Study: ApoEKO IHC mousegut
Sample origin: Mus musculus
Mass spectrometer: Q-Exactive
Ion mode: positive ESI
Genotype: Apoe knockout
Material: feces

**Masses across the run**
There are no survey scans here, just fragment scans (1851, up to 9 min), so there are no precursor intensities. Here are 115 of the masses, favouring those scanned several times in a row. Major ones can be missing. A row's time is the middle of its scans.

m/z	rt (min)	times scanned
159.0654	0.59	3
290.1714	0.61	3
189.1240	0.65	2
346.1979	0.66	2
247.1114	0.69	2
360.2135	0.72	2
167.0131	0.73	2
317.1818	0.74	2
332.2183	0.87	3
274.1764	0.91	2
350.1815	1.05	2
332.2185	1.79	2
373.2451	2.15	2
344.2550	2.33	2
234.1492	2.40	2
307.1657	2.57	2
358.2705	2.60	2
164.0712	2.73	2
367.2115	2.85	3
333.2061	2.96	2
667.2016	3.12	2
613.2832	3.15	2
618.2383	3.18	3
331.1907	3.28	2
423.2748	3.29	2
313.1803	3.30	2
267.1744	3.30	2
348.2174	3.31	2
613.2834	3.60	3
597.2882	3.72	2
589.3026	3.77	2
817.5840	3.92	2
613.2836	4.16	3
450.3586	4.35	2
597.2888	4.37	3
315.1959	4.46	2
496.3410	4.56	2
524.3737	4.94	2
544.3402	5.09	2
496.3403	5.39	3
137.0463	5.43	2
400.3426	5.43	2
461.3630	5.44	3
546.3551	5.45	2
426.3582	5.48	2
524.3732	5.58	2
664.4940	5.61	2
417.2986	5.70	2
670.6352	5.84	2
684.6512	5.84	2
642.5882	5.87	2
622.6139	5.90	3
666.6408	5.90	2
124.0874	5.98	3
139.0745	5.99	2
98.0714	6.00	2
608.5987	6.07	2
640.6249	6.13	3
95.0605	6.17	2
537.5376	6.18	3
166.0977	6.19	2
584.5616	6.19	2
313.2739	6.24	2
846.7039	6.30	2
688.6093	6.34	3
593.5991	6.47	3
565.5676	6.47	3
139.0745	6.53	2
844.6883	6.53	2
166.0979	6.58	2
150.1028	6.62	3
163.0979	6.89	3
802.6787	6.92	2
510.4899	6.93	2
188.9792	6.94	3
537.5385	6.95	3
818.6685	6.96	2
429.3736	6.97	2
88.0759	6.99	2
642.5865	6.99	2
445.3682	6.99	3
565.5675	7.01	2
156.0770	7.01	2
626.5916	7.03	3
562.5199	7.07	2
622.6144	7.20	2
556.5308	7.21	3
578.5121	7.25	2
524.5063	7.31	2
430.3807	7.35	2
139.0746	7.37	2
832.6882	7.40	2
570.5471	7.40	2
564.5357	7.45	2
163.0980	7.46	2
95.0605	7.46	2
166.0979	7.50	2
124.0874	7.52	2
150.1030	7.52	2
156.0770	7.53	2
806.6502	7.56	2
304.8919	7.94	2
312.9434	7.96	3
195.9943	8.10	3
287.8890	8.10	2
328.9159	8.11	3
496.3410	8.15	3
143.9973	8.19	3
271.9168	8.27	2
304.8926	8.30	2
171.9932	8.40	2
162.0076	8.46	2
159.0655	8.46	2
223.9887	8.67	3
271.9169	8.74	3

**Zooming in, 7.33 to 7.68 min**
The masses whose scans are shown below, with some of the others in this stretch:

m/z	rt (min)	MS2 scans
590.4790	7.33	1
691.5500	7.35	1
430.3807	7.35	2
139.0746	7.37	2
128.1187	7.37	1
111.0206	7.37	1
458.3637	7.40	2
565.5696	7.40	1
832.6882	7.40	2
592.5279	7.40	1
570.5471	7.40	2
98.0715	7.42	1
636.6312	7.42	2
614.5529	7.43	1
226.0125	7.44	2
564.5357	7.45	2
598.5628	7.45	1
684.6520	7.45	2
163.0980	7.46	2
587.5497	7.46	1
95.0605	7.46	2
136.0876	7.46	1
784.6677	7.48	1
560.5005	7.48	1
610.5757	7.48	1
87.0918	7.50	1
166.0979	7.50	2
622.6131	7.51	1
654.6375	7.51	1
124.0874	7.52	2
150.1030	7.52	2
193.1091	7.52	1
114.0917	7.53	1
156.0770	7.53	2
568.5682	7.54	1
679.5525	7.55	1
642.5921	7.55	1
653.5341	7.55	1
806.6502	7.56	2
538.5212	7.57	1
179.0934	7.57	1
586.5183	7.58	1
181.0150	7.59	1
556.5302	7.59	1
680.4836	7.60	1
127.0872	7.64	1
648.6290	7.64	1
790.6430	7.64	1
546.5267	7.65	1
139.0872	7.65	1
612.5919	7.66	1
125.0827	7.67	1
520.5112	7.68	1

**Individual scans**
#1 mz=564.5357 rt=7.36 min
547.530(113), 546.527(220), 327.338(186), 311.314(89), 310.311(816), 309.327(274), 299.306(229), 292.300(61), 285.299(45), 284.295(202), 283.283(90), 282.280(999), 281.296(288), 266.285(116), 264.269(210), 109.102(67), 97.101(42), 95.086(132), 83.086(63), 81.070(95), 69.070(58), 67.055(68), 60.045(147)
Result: Losses from the precursor: H2O to 546.527. Fragments: 546.527 C36H68NO2+, 310.311 C20H40NO+, 282.280 C18H36NO+, 264.269 C18H34N+. Ion C36H70NO3+, likely [M+H]+ of C36H69NO3; structure open.

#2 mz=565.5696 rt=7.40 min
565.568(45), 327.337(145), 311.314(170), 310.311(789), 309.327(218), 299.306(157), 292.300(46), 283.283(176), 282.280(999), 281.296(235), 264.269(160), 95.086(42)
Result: Fragment formulas: 310.311 C20H40NO+, 282.280 C18H36NO+. [M+H]+ of C36H72N2O2; probably N-[2-(hexadecanoylamino)ethyl]octadecanamide, CCCCCCCCCCCCCCCCCC(=O)NCCNC(=O)CCCCCCCCCCCCCCC or a near isomer.

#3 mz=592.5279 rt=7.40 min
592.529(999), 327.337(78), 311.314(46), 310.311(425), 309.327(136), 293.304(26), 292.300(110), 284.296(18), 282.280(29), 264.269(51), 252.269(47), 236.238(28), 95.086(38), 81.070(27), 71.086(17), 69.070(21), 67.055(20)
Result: Probably Cer 35:0;O3, C35H71NO4, as [M+Na]+. Another ion of the same compound would help confirm this.

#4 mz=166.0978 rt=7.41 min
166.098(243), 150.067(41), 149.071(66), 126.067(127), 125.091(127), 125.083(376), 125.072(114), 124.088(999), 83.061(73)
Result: Losses from the precursor: C2H2O to 124.088. Assigned ions: 150.067 C7H8N3O+, 149.071 C8H9N2O+, 126.067 C5H8N3O+, 125.072 C6H9N2O+, 124.088 C6H10N3+, 83.061 C4H7N2+. Ion C8H12N3O+, likely [M+H]+ of C8H11N3O; structure open.
Structure candidates for C8H11N3O [M+H]+, most likely first:
N-(2,5-dimethylpyrimidin-4-yl)acetamide, CC(=O)Nc1nc(C)ncc1C (in silico) (9%)
CC(=O)Nc1cnc(C)nc1C (in silico) (4%)
CC(=O)Nc1nc(C)cnc1C (in silico) (4%)
none of these (83%)

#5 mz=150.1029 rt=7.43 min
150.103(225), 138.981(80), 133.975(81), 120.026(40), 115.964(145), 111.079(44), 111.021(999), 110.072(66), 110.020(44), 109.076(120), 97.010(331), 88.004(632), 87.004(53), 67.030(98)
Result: Tentative composition C8H12N3+. This spectrum alone may not be enough to confirm it. Much of the strong signal is not assigned to this ion.

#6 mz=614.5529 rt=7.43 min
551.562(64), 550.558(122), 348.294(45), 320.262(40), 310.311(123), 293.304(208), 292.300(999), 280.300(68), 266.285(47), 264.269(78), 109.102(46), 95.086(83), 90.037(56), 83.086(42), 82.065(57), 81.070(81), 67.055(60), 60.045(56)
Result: Candidate ion formulas, none certain: C40H72NO3+ 0.78. The first would be C40H71NO3 as [M+H]+. If C40H72NO3+: fragment formulas: 310.311 C20H40NO+, 292.300 C20H38N+.

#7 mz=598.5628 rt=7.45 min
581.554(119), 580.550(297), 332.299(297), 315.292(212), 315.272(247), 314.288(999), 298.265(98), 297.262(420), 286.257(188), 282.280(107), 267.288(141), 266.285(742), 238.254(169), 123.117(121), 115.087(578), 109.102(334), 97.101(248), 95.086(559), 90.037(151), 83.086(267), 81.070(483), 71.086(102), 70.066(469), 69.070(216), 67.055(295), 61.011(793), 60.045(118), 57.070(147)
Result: Peaks explained: 314.288 C19H40NS+, 266.285 C18H36N+, 95.086 C7H11+, 81.070 C6H9+, 70.066 C4H8N+, 61.011 C2H5S+. Tentative composition C37H76NO2S+.

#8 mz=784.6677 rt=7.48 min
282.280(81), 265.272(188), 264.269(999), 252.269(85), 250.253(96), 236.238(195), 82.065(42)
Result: [M+H]+ of HexCer 18:1;O2/22:0, C46H89NO8 (rule-based lipid annotation). Double-bond positions are not determined.

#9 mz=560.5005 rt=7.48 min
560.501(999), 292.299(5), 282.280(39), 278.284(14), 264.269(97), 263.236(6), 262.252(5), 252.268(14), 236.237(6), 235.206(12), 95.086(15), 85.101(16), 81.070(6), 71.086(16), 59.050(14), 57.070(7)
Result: Tentative composition C34H67NNaO3+.

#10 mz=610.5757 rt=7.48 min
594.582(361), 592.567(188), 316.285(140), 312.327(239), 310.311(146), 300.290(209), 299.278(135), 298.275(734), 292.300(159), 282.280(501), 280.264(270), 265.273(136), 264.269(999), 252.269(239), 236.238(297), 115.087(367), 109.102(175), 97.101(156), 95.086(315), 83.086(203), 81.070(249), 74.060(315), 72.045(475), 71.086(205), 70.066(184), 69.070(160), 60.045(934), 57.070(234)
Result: Losses from the precursor: H2O to 592.567. Fragment formulas: 298.275 C18H36NO2+, 264.269 C18H34N+, 60.045 C2H6NO+. A weak lead: Cer 38:1;O3, C38H75NO4, [M+H]+.

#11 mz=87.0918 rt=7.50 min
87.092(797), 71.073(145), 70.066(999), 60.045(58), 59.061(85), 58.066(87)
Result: Losses from the precursor: NH3 to 70.066. Assigned product ions: 70.066 C4H8N+, 59.061 C2H7N2+, 58.066 C3H8N+. [M+H]+ of C4H10N2; best candidate, uncertain: Piperazine, C1CNCCN1.
Structure candidates for C4H10N2 [M+H]+, most likely first:
Piperazine, C1CNCCN1 (70%)
pyrrolidin-3-amine, NC1CCNC1 (4%)
none of these (26%)

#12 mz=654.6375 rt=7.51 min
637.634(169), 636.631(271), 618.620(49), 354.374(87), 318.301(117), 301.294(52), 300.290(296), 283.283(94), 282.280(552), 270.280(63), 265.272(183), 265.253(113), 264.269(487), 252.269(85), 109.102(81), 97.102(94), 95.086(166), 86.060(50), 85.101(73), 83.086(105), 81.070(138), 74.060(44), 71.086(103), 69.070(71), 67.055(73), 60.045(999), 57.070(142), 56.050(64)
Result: Fragment formulas: 282.280 C18H36NO+, 60.045 C2H6NO+. A weak lead: Cer 41:0;O3, C41H83NO4, [M+H]+.

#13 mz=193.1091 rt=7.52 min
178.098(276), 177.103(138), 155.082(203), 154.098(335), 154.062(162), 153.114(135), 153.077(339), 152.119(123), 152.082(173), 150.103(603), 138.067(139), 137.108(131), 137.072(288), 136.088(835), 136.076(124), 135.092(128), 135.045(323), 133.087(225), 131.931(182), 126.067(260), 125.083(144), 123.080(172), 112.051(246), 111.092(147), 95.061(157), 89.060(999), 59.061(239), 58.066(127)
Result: Losses from the precursor: HNCO to 150.103. By mass alone: 153.077 C6H9N4O+, 150.103 C8H12N3+, 137.072 C7H9N2O+, 126.067 C5H8N3O+, 89.060 C4H9O2+. Possible markers: 89.060 (polyethylene glycol unit).

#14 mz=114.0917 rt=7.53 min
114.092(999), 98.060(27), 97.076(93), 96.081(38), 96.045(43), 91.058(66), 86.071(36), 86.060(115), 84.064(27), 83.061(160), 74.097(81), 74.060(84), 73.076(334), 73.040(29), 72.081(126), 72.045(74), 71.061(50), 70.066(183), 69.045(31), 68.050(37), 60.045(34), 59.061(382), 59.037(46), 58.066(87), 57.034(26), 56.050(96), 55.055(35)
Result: Losses from the precursor: C2H4 to 86.060, C2H2O to 72.081, C3H6 to 72.045. Assigned product ions: 86.060 C4H8NO+, 74.060 C3H8NO+, 72.081 C4H10N+, 70.066 C4H8N+, 58.066 C3H8N+, 56.050 C3H6N+. Ion C6H12NO+, likely [M+H]+ of C6H11NO; structure open.

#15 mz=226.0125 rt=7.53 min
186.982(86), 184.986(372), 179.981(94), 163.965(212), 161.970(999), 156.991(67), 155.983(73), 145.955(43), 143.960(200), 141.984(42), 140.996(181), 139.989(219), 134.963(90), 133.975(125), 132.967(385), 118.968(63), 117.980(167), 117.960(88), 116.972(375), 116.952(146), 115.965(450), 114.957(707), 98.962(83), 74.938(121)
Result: Likely inorganic or metal-containing ion.

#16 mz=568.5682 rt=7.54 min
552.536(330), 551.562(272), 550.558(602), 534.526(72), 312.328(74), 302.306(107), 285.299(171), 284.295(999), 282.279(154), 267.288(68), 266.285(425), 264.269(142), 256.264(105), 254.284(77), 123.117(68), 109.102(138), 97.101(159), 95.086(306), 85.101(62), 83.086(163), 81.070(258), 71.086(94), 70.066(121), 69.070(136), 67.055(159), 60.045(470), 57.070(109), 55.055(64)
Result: Losses from the precursor: H2O to 550.558. Fragment formulas: 552.536 C35H70NO3+, 550.558 C36H72NO2+, 284.295 C18H38NO+, 266.285 C18H36N+, 95.086 C7H11+, 60.045 C2H6NO+. Probably Cer 36:0;O2, C36H73NO3, as [M+H]+.

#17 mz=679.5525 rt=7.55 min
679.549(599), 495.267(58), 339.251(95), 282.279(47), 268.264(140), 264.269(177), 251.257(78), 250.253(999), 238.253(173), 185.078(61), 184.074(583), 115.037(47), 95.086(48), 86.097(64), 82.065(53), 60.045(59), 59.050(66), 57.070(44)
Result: By mass alone: 86.097 C5H12N+, 82.065 C5H8N+, 60.045 C2H6NO+, 59.050 C3H7O+.

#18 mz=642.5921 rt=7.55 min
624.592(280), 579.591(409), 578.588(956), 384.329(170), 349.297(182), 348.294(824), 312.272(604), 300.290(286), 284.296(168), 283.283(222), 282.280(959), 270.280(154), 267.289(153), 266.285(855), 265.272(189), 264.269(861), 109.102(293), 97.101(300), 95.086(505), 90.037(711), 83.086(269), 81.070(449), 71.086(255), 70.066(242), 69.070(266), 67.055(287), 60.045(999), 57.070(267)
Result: By mass alone: 109.102 C8H13+, 97.101 C7H13+, 95.086 C7H11+, 81.070 C6H9+, 60.045 C2H6NO+.

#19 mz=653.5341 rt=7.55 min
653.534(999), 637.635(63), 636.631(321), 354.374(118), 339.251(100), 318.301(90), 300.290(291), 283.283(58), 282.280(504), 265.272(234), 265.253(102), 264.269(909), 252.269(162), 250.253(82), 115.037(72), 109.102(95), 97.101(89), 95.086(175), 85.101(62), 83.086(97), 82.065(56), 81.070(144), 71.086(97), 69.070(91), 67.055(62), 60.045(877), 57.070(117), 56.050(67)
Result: By mass alone: 95.086 C7H11+, 83.086 C6H11+, 81.070 C6H9+, 60.045 C2H6NO+, 57.070 C4H9+.

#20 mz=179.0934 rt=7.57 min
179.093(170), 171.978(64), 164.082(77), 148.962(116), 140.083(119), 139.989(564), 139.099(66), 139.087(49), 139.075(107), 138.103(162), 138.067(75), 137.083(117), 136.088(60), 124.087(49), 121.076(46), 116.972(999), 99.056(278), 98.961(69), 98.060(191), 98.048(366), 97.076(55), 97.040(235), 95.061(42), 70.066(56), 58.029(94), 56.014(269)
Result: Losses from the precursor: C2H2O to 137.083. Tentative composition C8H11N4O+. Another ion of the same compound would help confirm this.

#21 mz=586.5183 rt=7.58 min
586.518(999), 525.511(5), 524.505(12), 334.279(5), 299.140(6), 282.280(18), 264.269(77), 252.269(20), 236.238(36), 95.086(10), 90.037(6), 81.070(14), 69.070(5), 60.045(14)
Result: Assigned ions: 282.280 C18H36NO+, 264.269 C18H34N+, 252.269 C17H34N+, 236.238 C16H30N+. A weak lead: Cer 36:2;O2, C36H69NO3, [M+Na]+.

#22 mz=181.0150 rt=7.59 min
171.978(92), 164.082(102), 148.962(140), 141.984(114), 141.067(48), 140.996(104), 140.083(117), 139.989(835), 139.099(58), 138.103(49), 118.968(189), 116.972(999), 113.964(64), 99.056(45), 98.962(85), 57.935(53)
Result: Likely inorganic or metal-containing ion.

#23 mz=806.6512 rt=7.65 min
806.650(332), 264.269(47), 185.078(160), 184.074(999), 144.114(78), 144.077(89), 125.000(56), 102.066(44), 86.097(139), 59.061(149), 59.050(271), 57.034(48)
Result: Appears at about the same time as scan 8, and the two masses fit one molecule, C46H89NO8, as [M+H]+ there and [M+Na]+ here. Without that clue: By mass alone: 144.114 C6H14N3O+, 144.077 C5H10N3O2+, 86.097 C5H12N+, 59.061 C2H7N2+, 59.050 C3H7O+.

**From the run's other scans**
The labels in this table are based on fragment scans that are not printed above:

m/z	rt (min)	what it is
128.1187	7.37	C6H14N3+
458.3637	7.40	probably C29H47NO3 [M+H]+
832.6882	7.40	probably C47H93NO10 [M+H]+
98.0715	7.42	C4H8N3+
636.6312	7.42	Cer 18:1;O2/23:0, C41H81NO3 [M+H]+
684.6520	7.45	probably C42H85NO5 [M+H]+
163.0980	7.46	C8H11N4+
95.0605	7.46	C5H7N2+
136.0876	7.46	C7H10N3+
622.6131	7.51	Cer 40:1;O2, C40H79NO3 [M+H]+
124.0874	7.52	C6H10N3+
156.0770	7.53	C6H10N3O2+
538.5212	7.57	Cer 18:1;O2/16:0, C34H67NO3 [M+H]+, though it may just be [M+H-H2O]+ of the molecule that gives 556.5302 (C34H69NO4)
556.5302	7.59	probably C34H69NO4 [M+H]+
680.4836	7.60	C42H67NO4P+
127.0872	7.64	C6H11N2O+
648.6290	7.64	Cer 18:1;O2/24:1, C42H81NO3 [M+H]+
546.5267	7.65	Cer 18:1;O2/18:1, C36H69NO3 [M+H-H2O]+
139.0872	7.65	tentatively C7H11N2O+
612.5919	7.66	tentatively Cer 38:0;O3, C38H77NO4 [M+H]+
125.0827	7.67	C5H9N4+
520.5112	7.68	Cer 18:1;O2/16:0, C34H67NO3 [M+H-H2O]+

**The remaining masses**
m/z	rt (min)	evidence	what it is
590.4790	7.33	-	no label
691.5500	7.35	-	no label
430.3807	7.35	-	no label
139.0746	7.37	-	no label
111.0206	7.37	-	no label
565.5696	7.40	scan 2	likely N-[2-(hexadecanoylamino)ethyl]octadecanamide or an isomer, C36H72N2O2 [M+H]+, usually a lab contaminant
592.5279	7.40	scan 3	likely Cer 35:0;O3, C35H71NO4 [M+Na]+
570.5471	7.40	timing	probably [M+H]+ of the molecule that gives 592.5279 (likely Cer 35:0;O3)
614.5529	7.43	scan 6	no label
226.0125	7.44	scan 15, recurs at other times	probably an inorganic or metal-containing ion (perhaps background, or a peak's tail)
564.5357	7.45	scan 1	probably C36H69NO3 [M+H]+
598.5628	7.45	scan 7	tentatively C37H76NO2S+
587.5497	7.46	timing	probably [M+Na]+ of the molecule that gives 565.5696 (likely N-[2-(hexadecanoylamino)ethyl]octadecanamide or an isomer), usually a lab contaminant
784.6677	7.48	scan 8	HexCer 18:1;O2/22:0, C46H89NO8 [M+H]+
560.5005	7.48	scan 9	tentatively C34H67NNaO3+
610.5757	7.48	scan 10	tentatively Cer 38:1;O3, C38H75NO4 [M+H]+
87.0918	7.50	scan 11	tentatively Piperazine, C4H10N2 [M+H]+
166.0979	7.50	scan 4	probably C8H11N3O [M+H]+
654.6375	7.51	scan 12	tentatively Cer 41:0;O3, C41H83NO4 [M+H]+
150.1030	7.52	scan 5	tentatively C8H12N3+ (the spectrum may be mixed)
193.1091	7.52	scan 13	no label
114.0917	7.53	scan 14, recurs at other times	probably C6H11NO [M+H]+ (perhaps background, or a peak's tail)
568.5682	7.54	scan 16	likely Cer 36:0;O2, C36H73NO3 [M+H]+
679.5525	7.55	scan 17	no label
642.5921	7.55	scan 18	no label
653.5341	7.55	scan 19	no label
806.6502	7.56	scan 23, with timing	probably [M+Na]+ of the molecule that gives 784.6677 (HexCer 18:1;O2/22:0)
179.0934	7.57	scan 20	tentatively C8H11N4O+
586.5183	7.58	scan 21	tentatively Cer 36:2;O2, C36H69NO3 [M+Na]+
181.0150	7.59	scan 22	probably an inorganic or metal-containing ion
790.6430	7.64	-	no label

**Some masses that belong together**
- At 7.40 min, 2 masses probably come from one molecule, likely N-[2-(hexadecanoylamino)ethyl]octadecanamide or an isomer (C36H72N2O2), usually a lab contaminant: 565.5696 [M+H]+ and 587.5497 [M+Na]+.
- At 7.40 min, 2 masses probably come from one molecule, likely Cer 35:0;O3 (C35H71NO4): 592.5279 [M+Na]+ and 570.5471 [M+H]+.
- At 7.48 min, 2 masses probably come from one molecule, HexCer 18:1;O2/22:0 (C46H89NO8): 784.6677 [M+H]+ and 806.6502 [M+Na]+.